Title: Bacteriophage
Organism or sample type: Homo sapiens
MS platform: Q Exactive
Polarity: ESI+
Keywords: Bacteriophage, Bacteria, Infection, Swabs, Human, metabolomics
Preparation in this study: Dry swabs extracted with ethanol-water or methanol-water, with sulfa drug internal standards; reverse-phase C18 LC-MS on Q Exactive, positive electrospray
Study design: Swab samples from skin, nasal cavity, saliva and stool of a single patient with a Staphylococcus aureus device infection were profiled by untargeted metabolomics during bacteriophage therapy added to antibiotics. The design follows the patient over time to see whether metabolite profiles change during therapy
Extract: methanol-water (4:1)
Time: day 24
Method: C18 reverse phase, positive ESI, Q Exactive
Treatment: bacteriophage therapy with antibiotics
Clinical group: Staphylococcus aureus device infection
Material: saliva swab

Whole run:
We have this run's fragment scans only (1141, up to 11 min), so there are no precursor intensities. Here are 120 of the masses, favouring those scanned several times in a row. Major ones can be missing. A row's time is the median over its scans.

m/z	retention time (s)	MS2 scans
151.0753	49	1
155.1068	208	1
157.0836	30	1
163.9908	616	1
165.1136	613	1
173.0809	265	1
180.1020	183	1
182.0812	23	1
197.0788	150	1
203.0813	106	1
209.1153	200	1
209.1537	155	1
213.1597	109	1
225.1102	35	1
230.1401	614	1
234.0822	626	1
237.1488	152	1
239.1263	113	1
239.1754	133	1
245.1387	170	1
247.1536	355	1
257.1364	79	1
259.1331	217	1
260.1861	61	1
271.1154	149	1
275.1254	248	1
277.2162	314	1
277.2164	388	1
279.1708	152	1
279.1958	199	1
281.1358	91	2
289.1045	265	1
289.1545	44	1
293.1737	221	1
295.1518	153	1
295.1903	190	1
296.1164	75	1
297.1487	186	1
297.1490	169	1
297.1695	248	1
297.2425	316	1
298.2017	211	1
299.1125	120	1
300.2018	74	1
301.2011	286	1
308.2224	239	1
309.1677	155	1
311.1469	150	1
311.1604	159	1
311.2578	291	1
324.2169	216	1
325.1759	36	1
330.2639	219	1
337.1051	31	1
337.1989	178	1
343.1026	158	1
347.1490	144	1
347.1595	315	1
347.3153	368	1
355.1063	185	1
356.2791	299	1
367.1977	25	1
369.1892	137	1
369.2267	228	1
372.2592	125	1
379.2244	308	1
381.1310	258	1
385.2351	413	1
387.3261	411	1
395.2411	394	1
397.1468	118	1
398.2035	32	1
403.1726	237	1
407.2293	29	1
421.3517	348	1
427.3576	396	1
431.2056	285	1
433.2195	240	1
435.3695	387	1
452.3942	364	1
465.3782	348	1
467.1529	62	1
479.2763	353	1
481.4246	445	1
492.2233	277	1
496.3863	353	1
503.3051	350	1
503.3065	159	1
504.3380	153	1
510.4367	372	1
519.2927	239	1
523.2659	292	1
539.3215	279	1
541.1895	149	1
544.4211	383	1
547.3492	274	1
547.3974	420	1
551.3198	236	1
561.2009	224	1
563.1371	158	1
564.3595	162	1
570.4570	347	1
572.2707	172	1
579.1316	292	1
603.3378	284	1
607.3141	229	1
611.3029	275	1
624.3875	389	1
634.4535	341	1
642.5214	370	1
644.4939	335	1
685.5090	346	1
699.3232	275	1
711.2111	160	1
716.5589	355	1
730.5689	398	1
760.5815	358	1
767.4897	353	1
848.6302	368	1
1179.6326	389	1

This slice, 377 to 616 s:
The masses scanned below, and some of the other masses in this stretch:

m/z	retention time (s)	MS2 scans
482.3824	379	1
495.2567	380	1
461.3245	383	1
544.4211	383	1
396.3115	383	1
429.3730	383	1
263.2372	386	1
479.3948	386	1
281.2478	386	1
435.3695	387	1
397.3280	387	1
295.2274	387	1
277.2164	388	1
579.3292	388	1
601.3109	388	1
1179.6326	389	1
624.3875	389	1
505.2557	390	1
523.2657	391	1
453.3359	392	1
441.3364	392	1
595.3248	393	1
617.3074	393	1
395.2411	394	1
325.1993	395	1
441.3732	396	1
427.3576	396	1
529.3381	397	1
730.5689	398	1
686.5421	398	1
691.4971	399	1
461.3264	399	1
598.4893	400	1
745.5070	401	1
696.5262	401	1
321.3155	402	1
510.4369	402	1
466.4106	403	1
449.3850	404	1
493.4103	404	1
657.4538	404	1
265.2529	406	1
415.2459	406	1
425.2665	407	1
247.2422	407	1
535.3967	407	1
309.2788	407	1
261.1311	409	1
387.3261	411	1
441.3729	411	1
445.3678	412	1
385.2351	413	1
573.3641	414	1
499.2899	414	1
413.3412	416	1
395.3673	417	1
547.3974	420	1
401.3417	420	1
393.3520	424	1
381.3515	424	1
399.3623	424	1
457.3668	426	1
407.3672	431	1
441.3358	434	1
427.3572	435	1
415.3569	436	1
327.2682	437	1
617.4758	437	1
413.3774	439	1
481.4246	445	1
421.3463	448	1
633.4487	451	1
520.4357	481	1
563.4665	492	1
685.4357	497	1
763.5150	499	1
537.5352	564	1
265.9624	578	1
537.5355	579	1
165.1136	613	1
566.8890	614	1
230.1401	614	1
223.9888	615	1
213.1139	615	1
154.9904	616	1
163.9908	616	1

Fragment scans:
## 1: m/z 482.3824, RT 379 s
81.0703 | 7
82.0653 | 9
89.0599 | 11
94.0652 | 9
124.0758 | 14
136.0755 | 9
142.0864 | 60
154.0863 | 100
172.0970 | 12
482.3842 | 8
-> Candidate ion formulas, none certain: C28H52NO5+, score 0.88. If right, neutral C28H51NO5, [M+H]+. Under C28H52NO5+: fragments: 172.0970 C8H14NO3+, 154.0863 C8H12NO2+, 142.0864 C7H12NO2+, 136.0755 C8H10NO+, 124.0758 C7H10NO+, 94.0652 C6H8N+, 82.0653 C5H8N+, 81.0703 C6H9+. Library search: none.

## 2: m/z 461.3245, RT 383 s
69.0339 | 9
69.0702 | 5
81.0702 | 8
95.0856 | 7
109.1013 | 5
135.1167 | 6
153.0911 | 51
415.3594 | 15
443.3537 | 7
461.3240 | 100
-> Low-mass fragments fit 135.1167 C10H15+, 109.1013 C8H13+, 95.0856 C7H11+, 81.0702 C6H9+, 69.0702 C5H9+, 69.0339 C4H5O+. Formula: undetermined. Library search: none.

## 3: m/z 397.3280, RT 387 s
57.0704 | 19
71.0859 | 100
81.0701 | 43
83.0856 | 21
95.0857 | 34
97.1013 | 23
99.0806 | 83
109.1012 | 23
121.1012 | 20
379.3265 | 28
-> Low-mass fragments fit 121.1012 C9H13+, 109.1012 C8H13+, 99.0806 C6H11O+, 97.1013 C7H13+, 95.0857 C7H11+, 83.0856 C6H11+, 81.0701 C6H9+, 71.0859 C5H11+, 57.0704 C4H9+. Formula: undetermined. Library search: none.

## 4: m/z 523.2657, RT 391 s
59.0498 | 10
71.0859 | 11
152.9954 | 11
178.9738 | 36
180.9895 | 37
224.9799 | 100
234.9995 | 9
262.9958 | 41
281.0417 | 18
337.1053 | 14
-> Low-mass fragments fit 71.0859 C5H11+, 59.0498 C3H7O+. Formula: undetermined. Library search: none.

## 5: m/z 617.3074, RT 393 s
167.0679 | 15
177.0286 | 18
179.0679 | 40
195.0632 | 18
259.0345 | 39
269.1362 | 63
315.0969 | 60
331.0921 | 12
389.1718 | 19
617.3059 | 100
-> Formula: undetermined. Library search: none.

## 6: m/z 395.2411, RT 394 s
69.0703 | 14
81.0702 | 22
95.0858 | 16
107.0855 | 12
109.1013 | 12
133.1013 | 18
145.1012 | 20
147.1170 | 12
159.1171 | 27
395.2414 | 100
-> Low-mass fragments fit 159.1171 C12H15+, 147.1170 C11H15+, 145.1012 C11H13+, 133.1013 C10H13+, 109.1013 C8H13+, 107.0855 C8H11+, 95.0858 C7H11+, 81.0702 C6H9+, 69.0703 C5H9+. Candidate ion formulas, none certain: C20H36NaO6+, score 0.11. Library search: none.

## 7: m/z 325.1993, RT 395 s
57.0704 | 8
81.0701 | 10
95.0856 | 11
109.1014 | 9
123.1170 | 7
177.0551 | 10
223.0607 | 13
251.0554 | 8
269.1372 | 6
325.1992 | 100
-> Losses from the precursor: C4H8 to 269.1372. Low-mass fragments fit 123.1170 C9H15+, 109.1014 C8H13+, 95.0856 C7H11+, 81.0701 C6H9+, 57.0704 C4H9+. Formula: undetermined. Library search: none.

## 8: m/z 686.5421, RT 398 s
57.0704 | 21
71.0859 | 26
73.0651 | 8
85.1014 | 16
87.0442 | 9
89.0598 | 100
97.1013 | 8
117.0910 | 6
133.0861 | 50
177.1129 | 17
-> Tentatively CCCCCCCCCCCCCCCOCCOCCOCCOCCOCCOCCOCCOCCOCCOCCO or a related isomer (C35H72O11, [M+NH4]+). Estimated probability 0.52. Likely class: Organooxygen compounds.
Possible structures for C35H72O11 [M+NH4]+ (probability):
CCCCCCCCCCCCCCCOCCOCCOCCOCCOCCOCCOCCOCCOCCOCCO, p=0.40
none of these, p=0.60
Fragment ions:
57.0704 = C4H9+
71.0859 = C5H11+
73.0651 = C4H9O+
85.1014 = C6H13+
87.0442 = C4H7O2+
89.0598 = C4H9O2+
97.1013 = C7H13+
117.0910 = C6H13O2+
133.0861 = C6H13O3+
177.1129 = C8H17O4+

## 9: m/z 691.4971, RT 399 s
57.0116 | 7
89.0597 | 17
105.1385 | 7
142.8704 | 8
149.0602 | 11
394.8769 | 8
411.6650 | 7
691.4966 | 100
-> Elutes with scan 8, and the two masses fit one molecule, C35H72O11, as [M+NH4]+ there and [M+Na]+ here. The ion is then C35H72NaO11+.

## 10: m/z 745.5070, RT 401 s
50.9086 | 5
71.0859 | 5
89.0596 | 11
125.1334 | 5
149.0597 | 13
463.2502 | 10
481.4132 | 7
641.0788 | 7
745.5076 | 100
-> Likely formula C38H74O12 ([M+Na]+, ion C38H74NaO12+). Another ion of the same compound would help confirm this. Estimated probability 0.93.
Fragment ions:
71.0859 = C5H11+
89.0596 = C4H9O2+
125.1334 = C9H17+
149.0597 = C9H9O2+
463.2502 = C20H40NaO10+
745.5076 = C38H74NaO12+ precursor

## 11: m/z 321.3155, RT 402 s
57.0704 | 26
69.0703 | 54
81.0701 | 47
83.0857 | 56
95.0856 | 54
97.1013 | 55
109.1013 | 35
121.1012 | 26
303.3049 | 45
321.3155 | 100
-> The ion is C22H41O+. Estimated probability 1.00.
Fragment ions:
57.0704 = C4H9+
69.0703 = C5H9+
81.0701 = C6H9+
83.0857 = C6H11+
95.0856 = C7H11+
97.1013 = C7H13+
109.1013 = C8H13+
121.1012 = C9H13+
303.3049 = C22H39+ (H2O lost)
321.3155 = C22H41O+ precursor

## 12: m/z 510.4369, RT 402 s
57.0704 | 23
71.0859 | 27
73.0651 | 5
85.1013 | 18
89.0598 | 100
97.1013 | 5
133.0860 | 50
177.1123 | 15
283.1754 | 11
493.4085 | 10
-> Likely formula C27H56O7 ([M+NH4]+, ion C27H60NO7+). Estimated probability 0.98. Likely class: Organooxygen compounds.
Possible structures for C27H56O7 [M+NH4]+ (probability):
CCCCCCCCCCCCCCCOCCOCCOCCOCCOCCOCCO, p=0.53
none of these, p=0.47
Fragment ions:
57.0704 = C4H9+
71.0859 = C5H11+
73.0651 = C4H9O+
85.1013 = C6H13+
97.1013 = C7H13+
283.1754 = C12H27O7+
493.4085 = C27H57O7+ (NH3 lost)

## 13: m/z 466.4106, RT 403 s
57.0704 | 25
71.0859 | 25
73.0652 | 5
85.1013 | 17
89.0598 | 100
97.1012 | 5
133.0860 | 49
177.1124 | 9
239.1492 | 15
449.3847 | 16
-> Likely formula C25H52O6 ([M+NH4]+, ion C25H56NO6+). Estimated probability 0.96.
Fragment ions:
57.0704 = C4H9+
71.0859 = C5H11+
73.0652 = C4H9O+
85.1013 = C6H13+
97.1012 = C7H13+
239.1492 = C10H23O6+
449.3847 = C25H53O6+ (NH3 lost)

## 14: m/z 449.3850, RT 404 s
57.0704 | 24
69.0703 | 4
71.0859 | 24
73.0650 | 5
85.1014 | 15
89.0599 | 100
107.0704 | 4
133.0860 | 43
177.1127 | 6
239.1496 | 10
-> Elutes with scan 13, and together they fit one molecule, C25H52O6, as [M+NH4]+ there and [M+H]+ here. Tentatively CCCCCCCCCCCCCCCOCCOCCOCCOCCOCCO or a related isomer (C25H52O6, [M+H]+). Estimated probability 0.63.
Fragment ions:
57.0704 = C4H9+
71.0859 = C5H11+
73.0650 = C4H9O+
85.1014 = C6H13+
239.1496 = C10H23O6+

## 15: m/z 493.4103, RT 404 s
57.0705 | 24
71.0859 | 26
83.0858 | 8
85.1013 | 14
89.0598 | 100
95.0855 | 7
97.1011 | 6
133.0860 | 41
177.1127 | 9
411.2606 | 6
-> Elutes with scan 12, and the two masses fit one molecule, C27H56O7, as [M+NH4]+ there and [M+H]+ here. Tentatively CCCCCCCCCCCCCCCOCCOCCOCCOCCOCCOCCO or a related isomer (C27H56O7, [M+H]+). Estimated probability 0.54. Likely class: Organooxygen compounds.
Fragment ions:
57.0705 = C4H9+
71.0859 = C5H11+
83.0858 = C6H11+
85.1013 = C6H13+
95.0855 = C7H11+
97.1011 = C7H13+

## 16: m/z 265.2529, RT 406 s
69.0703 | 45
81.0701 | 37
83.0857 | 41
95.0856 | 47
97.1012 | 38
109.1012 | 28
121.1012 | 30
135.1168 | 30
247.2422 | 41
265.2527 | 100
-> The ion is C18H33O+. Estimated probability 1.00.
Fragment ions:
69.0703 = C5H9+
81.0701 = C6H9+
83.0857 = C6H11+
95.0856 = C7H11+
97.1012 = C7H13+
109.1012 = C8H13+
121.1012 = C9H13+
135.1168 = C10H15+
247.2422 = C18H31+ (H2O lost)
265.2527 = C18H33O+ precursor

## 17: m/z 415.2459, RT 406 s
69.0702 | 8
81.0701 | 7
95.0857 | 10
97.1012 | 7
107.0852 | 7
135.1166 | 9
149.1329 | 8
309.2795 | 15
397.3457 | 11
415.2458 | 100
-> Best ion formula, uncertain: C23H36NaO5+. Estimated probability 0.59.
Fragment ions:
69.0702 = C5H9+
81.0701 = C6H9+
95.0857 = C7H11+
97.1012 = C7H13+
107.0852 = C8H11+
135.1166 = C10H15+
149.1329 = C11H17+
415.2458 = C23H36NaO5+ precursor

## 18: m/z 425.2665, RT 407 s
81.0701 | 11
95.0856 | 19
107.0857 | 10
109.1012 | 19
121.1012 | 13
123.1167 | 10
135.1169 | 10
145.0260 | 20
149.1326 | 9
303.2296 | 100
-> Likely formula C25H38O4 ([M+Na]+, ion C25H38NaO4+). Estimated probability 0.78.
Fragment ions:
81.0701 = C6H9+
95.0856 = C7H11+
107.0857 = C8H11+
109.1012 = C8H13+
121.1012 = C9H13+
123.1167 = C9H15+
135.1169 = C10H15+
145.0260 = C7H6NaO2+
149.1326 = C11H17+
303.2296 = C18H32NaO2+

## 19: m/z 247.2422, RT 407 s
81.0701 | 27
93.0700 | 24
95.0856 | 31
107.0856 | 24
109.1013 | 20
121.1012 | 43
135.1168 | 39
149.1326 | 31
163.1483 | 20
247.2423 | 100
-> The ion is C18H31+. Estimated probability 1.00.
Fragment ions:
81.0701 = C6H9+
93.0700 = C7H9+
95.0856 = C7H11+
107.0856 = C8H11+
109.1013 = C8H13+
121.1012 = C9H13+
135.1168 = C10H15+
149.1326 = C11H17+ (C7H14 lost)
163.1483 = C12H19+ (C6H12 lost)
247.2423 = C18H31+ precursor

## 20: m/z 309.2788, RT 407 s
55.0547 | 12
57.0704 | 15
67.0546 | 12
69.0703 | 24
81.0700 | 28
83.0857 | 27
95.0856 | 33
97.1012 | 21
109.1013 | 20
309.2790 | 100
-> The ion is C20H37O2+. Estimated probability 1.00.
Fragment ions:
55.0547 = C4H7+
57.0704 = C4H9+
67.0546 = C5H7+
69.0703 = C5H9+
81.0700 = C6H9+
83.0857 = C6H11+
95.0856 = C7H11+
97.1012 = C7H13+
109.1013 = C8H13+
309.2790 = C20H37O2+ precursor

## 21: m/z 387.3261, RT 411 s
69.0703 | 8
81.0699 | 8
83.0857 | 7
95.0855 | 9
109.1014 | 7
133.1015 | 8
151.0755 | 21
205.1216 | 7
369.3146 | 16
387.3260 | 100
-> The ion is C26H43O2+. Estimated probability 0.97.
Fragment ions:
69.0703 = C5H9+
81.0699 = C6H9+
83.0857 = C6H11+
95.0855 = C7H11+
109.1014 = C8H13+
133.1015 = C10H13+
151.0755 = C9H11O2+
205.1216 = C13H17O2+
369.3146 = C26H41O+ (H2O lost)
387.3260 = C26H43O2+ precursor

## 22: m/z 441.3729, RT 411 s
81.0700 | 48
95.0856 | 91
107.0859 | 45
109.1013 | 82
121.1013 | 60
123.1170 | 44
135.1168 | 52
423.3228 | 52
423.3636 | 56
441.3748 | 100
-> The ion is C30H49O2+. Estimated probability 1.00.
Fragment ions:
81.0700 = C6H9+
95.0856 = C7H11+
107.0859 = C8H11+
109.1013 = C8H13+
121.1013 = C9H13+
123.1170 = C9H15+
135.1168 = C10H15+
423.3636 = C30H47O+ (H2O lost)
441.3748 = C30H49O2+ precursor

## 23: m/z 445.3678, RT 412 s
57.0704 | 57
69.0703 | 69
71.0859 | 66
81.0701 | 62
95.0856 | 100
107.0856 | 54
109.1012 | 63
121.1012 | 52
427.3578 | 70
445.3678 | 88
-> The ion is C29H49O3+. Estimated probability 1.00.
Fragment ions:
57.0704 = C4H9+
69.0703 = C5H9+
71.0859 = C5H11+
81.0701 = C6H9+
95.0856 = C7H11+
107.0856 = C8H11+
109.1012 = C8H13+
121.1012 = C9H13+
427.3578 = C29H47O2+ (H2O lost)
445.3678 = C29H49O3+ precursor

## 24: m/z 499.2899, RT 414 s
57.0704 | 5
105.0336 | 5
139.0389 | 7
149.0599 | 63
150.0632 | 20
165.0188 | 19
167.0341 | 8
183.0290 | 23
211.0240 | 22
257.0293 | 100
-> Low-mass fragments fit 139.0389 C7H7O3+, 57.0704 C4H9+. Formula: undetermined. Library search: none.

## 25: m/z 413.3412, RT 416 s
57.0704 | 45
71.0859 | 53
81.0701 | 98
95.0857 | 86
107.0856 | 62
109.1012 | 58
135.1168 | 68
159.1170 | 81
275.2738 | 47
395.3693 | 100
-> The ion is C28H45O2+. Estimated probability 1.00.
Possible structures for C28H44O2 [M+H]+ (probability):
1alpha-hydroxyvitamin D2, C=C1C(=CC=C2CCCC3(C)C2CCC3C(C)C=CC(C)C(C)C)CC(O)CC1O, p=0.11
CC(C)CC=CC(C)C1CCC2C3CC=C4CC(OC=O)CCC4(C)C3CCC12C, p=0.05
none of these, p=0.84
Fragment ions:
57.0704 = C4H9+
71.0859 = C5H11+
81.0701 = C6H9+
95.0857 = C7H11+
107.0856 = C8H11+
109.1012 = C8H13+
135.1168 = C10H15+
159.1170 = C12H15+
275.2738 = C20H35+

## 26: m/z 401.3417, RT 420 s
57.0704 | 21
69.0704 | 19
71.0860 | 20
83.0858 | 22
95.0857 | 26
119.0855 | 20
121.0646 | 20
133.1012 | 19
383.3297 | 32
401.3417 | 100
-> The ion is C27H45O2+. Estimated probability 1.00. Likely class: Steroids and steroid derivatives.
Fragment ions:
57.0704 = C4H9+
69.0704 = C5H9+
71.0860 = C5H11+
83.0858 = C6H11+
95.0857 = C7H11+
119.0855 = C9H11+
121.0646 = C8H9O+
133.1012 = C10H13+
383.3297 = C27H43O+ (H2O lost)
401.3417 = C27H45O2+ precursor

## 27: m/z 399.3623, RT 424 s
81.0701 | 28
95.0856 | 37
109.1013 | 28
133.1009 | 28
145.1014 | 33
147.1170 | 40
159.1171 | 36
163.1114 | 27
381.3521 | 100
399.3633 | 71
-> The ion is C28H47O+. Estimated probability 1.00.
Possible structures (probability):
ergosta-5,7-dien-3betabeta-ol, CC(C)C(C)CCC(C)C1CCC2C3=CC=C4CC(O)CCC4(C)C3CCC21C as [M+H]+, p=0.09
CC(C)C(C)CCC(C)C1CCC2C3C(O)C(O)C4CC(O)CCC4(C)C3CCC12C as [M+H-2H2O]+ (in silico), p=0.03
none of these, p=0.88
Fragment ions:
81.0701 = C6H9+
95.0856 = C7H11+
109.1013 = C8H13+
133.1009 = C10H13+
145.1014 = C11H13+
147.1170 = C11H15+
159.1171 = C12H15+
163.1114 = C11H15O+
381.3521 = C28H45+ (H2O lost)
399.3633 = C28H47O+ precursor

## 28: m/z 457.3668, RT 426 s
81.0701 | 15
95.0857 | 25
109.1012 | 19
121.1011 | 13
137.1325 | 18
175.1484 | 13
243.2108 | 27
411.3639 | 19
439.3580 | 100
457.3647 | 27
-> Likely formula C30H48O3 ([M+H]+, ion C30H49O3+). Estimated probability 0.95.
Fragment ions:
81.0701 = C6H9+
95.0857 = C7H11+
109.1012 = C8H13+
121.1011 = C9H13+
137.1325 = C10H17+
175.1484 = C13H19+
243.2108 = C18H27+
411.3639 = C29H47O+ (CH2O2 lost)
439.3580 = C30H47O2+ (H2O lost)
457.3647 = C30H49O3+ precursor

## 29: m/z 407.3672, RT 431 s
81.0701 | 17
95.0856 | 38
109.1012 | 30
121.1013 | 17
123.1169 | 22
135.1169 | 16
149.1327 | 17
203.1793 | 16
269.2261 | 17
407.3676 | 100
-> The ion is C30H47+. Estimated probability 0.97.
Fragment ions:
81.0701 = C6H9+
95.0856 = C7H11+
109.1012 = C8H13+
121.1013 = C9H13+
123.1169 = C9H15+
135.1169 = C10H15+
149.1327 = C11H17+
203.1793 = C15H23+
269.2261 = C20H29+
407.3676 = C30H47+ precursor

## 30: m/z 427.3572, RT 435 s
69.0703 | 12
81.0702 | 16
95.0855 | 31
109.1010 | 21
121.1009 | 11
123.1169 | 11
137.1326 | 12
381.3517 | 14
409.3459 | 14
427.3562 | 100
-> The ion is C29H47O2+. Estimated probability 0.97.
Fragment ions:
69.0703 = C5H9+
81.0702 = C6H9+
95.0855 = C7H11+
109.1010 = C8H13+
121.1009 = C9H13+
123.1169 = C9H15+
137.1326 = C10H17+
381.3517 = C28H45+ (CH2O2 lost)
409.3459 = C29H45O+ (H2O lost)
427.3562 = C29H47O2+ precursor

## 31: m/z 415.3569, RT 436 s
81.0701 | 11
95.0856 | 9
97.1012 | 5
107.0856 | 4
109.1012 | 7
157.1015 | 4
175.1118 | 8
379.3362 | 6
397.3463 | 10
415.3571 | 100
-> Level 3: related to the [M+H-H2O]+ ion of cholestan-6-oxo-3,5-diol (LMST01010126), CC(C)CCCC(C)C1CCC2C3CC(=O)C4(O)CC(O)CCC4(C)C3CCC12C, with +CH2 (+14.0157 Da). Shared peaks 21, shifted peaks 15. Ion formula C28H47O2+. Likely change: one more CH2 (methylated form or homolog). The scaffold is a hypothesis.
Fragment ions:
81.0701 = C6H9+
95.0856 = C7H11+
97.1012 = C7H13+
107.0856 = C8H11+
109.1012 = C8H13+
157.1015 = C12H13+
175.1118 = C12H15O+
379.3362 = C28H43+ (2 H2O lost)
397.3463 = C28H45O+ (H2O lost)
415.3571 = C28H47O2+ precursor

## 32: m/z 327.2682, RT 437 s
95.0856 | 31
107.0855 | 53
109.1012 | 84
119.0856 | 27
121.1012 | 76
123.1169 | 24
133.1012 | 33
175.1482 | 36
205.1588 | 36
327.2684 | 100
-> The ion is C23H35O+. Estimated probability 0.99.
Fragment ions:
95.0856 = C7H11+
107.0855 = C8H11+
109.1012 = C8H13+
119.0856 = C9H11+
121.1012 = C9H13+
123.1169 = C9H15+
133.1012 = C10H13+
175.1482 = C13H19+
205.1588 = C14H21O+
327.2684 = C23H35O+ precursor

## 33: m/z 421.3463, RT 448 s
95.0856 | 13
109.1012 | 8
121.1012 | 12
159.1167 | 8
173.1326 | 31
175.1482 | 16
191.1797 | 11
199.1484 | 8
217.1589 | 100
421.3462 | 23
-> The ion is C30H45O+. Estimated probability 0.98.
Fragment ions:
95.0856 = C7H11+
109.1012 = C8H13+
121.1012 = C9H13+
159.1167 = C12H15+
173.1326 = C13H17+
175.1482 = C13H19+
191.1797 = C14H23+
199.1484 = C15H19+
217.1589 = C15H21O+
421.3462 = C30H45O+ precursor

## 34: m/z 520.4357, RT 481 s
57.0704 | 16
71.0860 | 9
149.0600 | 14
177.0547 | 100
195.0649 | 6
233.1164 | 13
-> Likely formula C32H54O4 ([M+NH4]+, ion C32H58NO4+). Estimated probability 0.99.
Fragment ions:
57.0704 = C4H9+
71.0860 = C5H11+
149.0600 = C9H9O2+
177.0547 = C10H9O3+
195.0649 = C10H11O4+

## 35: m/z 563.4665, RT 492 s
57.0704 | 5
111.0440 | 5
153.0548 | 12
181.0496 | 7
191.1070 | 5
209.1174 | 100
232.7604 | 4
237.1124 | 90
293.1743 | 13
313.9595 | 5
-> Likely formula C35H62O5 ([M+H]+, ion C35H63O5+). Estimated probability 0.96.
Fragment ions:
57.0704 = C4H9+
111.0440 = C6H7O2+
153.0548 = C8H9O3+
181.0496 = C9H9O4+
191.1070 = C12H15O2+
209.1174 = C12H17O3+
237.1124 = C13H17O4+
293.1743 = C17H25O4+

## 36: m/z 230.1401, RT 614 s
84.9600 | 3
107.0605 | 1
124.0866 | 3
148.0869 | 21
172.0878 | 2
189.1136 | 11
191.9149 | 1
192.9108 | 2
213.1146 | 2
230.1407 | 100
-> Best ion formula, uncertain: C12H16N5+. Estimated probability 0.66.
Fragment ions:
107.0605 = C6H7N2+
124.0866 = C6H10N3+
148.0869 = C8H10N3+ (C4H6N2 lost)
172.0878 = C10H10N3+ (C2H6N2 lost)
189.1136 = C10H13N4+ (C2H3N lost)
213.1146 = C12H13N4+ (NH3 lost)
230.1407 = C12H16N5+ precursor

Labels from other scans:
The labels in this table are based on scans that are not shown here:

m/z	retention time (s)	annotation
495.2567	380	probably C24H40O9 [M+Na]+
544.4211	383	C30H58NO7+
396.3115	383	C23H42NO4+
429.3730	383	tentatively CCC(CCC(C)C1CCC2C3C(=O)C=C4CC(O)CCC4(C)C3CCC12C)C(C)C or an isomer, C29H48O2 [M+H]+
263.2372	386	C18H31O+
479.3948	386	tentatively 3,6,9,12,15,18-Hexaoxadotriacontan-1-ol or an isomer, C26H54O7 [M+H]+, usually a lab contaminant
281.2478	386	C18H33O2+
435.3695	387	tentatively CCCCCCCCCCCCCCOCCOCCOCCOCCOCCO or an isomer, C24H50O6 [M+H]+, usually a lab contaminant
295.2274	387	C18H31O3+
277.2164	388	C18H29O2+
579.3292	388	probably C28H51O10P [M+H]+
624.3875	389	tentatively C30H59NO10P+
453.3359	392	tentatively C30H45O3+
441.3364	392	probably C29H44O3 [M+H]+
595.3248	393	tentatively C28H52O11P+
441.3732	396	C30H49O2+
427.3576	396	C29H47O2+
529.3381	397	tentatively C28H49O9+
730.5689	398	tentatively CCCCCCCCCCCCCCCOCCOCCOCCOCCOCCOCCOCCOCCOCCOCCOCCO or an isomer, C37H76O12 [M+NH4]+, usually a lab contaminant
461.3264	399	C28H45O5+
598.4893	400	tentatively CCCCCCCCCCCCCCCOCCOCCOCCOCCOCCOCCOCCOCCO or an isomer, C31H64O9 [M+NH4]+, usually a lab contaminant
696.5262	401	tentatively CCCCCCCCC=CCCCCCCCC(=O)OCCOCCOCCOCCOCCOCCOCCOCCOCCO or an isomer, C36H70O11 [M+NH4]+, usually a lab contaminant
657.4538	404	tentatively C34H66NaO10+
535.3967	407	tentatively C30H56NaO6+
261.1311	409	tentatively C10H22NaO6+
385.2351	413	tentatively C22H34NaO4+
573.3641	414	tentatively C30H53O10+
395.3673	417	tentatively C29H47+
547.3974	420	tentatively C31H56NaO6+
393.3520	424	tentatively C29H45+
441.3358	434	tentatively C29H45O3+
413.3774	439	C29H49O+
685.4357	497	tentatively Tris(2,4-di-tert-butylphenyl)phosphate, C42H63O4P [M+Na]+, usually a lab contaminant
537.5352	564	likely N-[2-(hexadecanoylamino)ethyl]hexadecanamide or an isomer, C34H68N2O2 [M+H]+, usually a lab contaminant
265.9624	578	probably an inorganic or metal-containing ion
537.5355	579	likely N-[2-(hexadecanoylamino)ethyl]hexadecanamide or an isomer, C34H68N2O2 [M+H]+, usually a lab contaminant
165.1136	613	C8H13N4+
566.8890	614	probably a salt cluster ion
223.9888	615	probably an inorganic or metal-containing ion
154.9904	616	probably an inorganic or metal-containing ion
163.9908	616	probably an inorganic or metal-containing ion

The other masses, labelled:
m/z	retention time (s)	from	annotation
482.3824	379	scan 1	unassigned
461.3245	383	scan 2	unassigned
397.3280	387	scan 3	unassigned
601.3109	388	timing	probably [M+Na]+ of the molecule that gives 579.3292 (C28H51O10P)
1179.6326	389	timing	probably [2M+Na]+ of the molecule that gives 579.3292 (C28H51O10P)
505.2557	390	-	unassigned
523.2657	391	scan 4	unassigned
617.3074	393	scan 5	unassigned
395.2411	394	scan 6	unassigned
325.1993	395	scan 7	unassigned
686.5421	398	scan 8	tentatively CCCCCCCCCCCCCCCOCCOCCOCCOCCOCCOCCOCCOCCOCCOCCO or an isomer, C35H72O11 [M+NH4]+, usually a lab contaminant
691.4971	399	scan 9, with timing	probably [M+Na]+ of the molecule that gives 686.5421 (C35H72O11), usually a lab contaminant
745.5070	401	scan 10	probably C38H74O12 [M+Na]+
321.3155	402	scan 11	C22H41O+
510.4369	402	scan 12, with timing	probably [M+NH4]+ of the molecule that gives 493.4103 (tentatively CCCCCCCCCCCCCCCOCCOCCOCCOCCOCCOCCO or an isomer), usually a lab contaminant
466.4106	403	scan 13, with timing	probably [M+NH4]+ of the molecule that gives 449.3850 (tentatively CCCCCCCCCCCCCCCOCCOCCOCCOCCOCCO or an isomer), usually a lab contaminant
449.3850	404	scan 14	tentatively CCCCCCCCCCCCCCCOCCOCCOCCOCCOCCO or an isomer, C25H52O6 [M+H]+, usually a lab contaminant
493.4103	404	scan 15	tentatively CCCCCCCCCCCCCCCOCCOCCOCCOCCOCCOCCO or an isomer, C27H56O7 [M+H]+, usually a lab contaminant
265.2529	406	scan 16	C18H33O+
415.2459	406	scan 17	tentatively C23H36NaO5+
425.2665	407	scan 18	probably C25H38O4 [M+Na]+
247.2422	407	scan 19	C18H31+
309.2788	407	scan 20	C20H37O2+
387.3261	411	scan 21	C26H43O2+
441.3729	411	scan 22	C30H49O2+
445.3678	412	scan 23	C29H49O3+
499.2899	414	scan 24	unassigned
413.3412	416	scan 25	C28H45O2+
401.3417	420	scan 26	C27H45O2+
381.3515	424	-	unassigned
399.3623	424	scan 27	C28H47O+
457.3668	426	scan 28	probably C30H48O3 [M+H]+
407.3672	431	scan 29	C30H47+
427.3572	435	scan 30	C29H47O2+
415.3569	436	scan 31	C28H47O2+
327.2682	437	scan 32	C23H35O+
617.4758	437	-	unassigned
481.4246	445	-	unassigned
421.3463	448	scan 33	C30H45O+
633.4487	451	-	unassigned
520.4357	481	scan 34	probably C32H54O4 [M+NH4]+
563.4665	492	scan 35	probably C35H62O5 [M+H]+
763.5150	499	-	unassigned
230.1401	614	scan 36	tentatively C12H16N5+
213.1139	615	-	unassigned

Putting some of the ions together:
- At 388 s, 3 masses probably come from one molecule, C28H51O10P: 579.3292 [M+H]+, 601.3109 [M+Na]+ and 1179.6326 [2M+Na]+.
- At 398 s, 2 masses probably come from one molecule, tentatively CCCCCCCCCCCCCCCOCCOCCOCCOCCOCCOCCOCCOCCOCCOCCO or an isomer (C35H72O11), usually a lab contaminant: 686.5421 [M+NH4]+ and 691.4971 [M+Na]+.
- At 404 s, 2 masses probably come from one molecule, tentatively CCCCCCCCCCCCCCCOCCOCCOCCOCCOCCO or an isomer (C25H52O6), usually a lab contaminant: 449.3850 [M+H]+ and 466.4106 [M+NH4]+.
- At 404 s, 2 masses probably come from one molecule, tentatively CCCCCCCCCCCCCCCOCCOCCOCCOCCOCCOCCO or an isomer (C27H56O7), usually a lab contaminant: 493.4103 [M+H]+ and 510.4369 [M+NH4]+.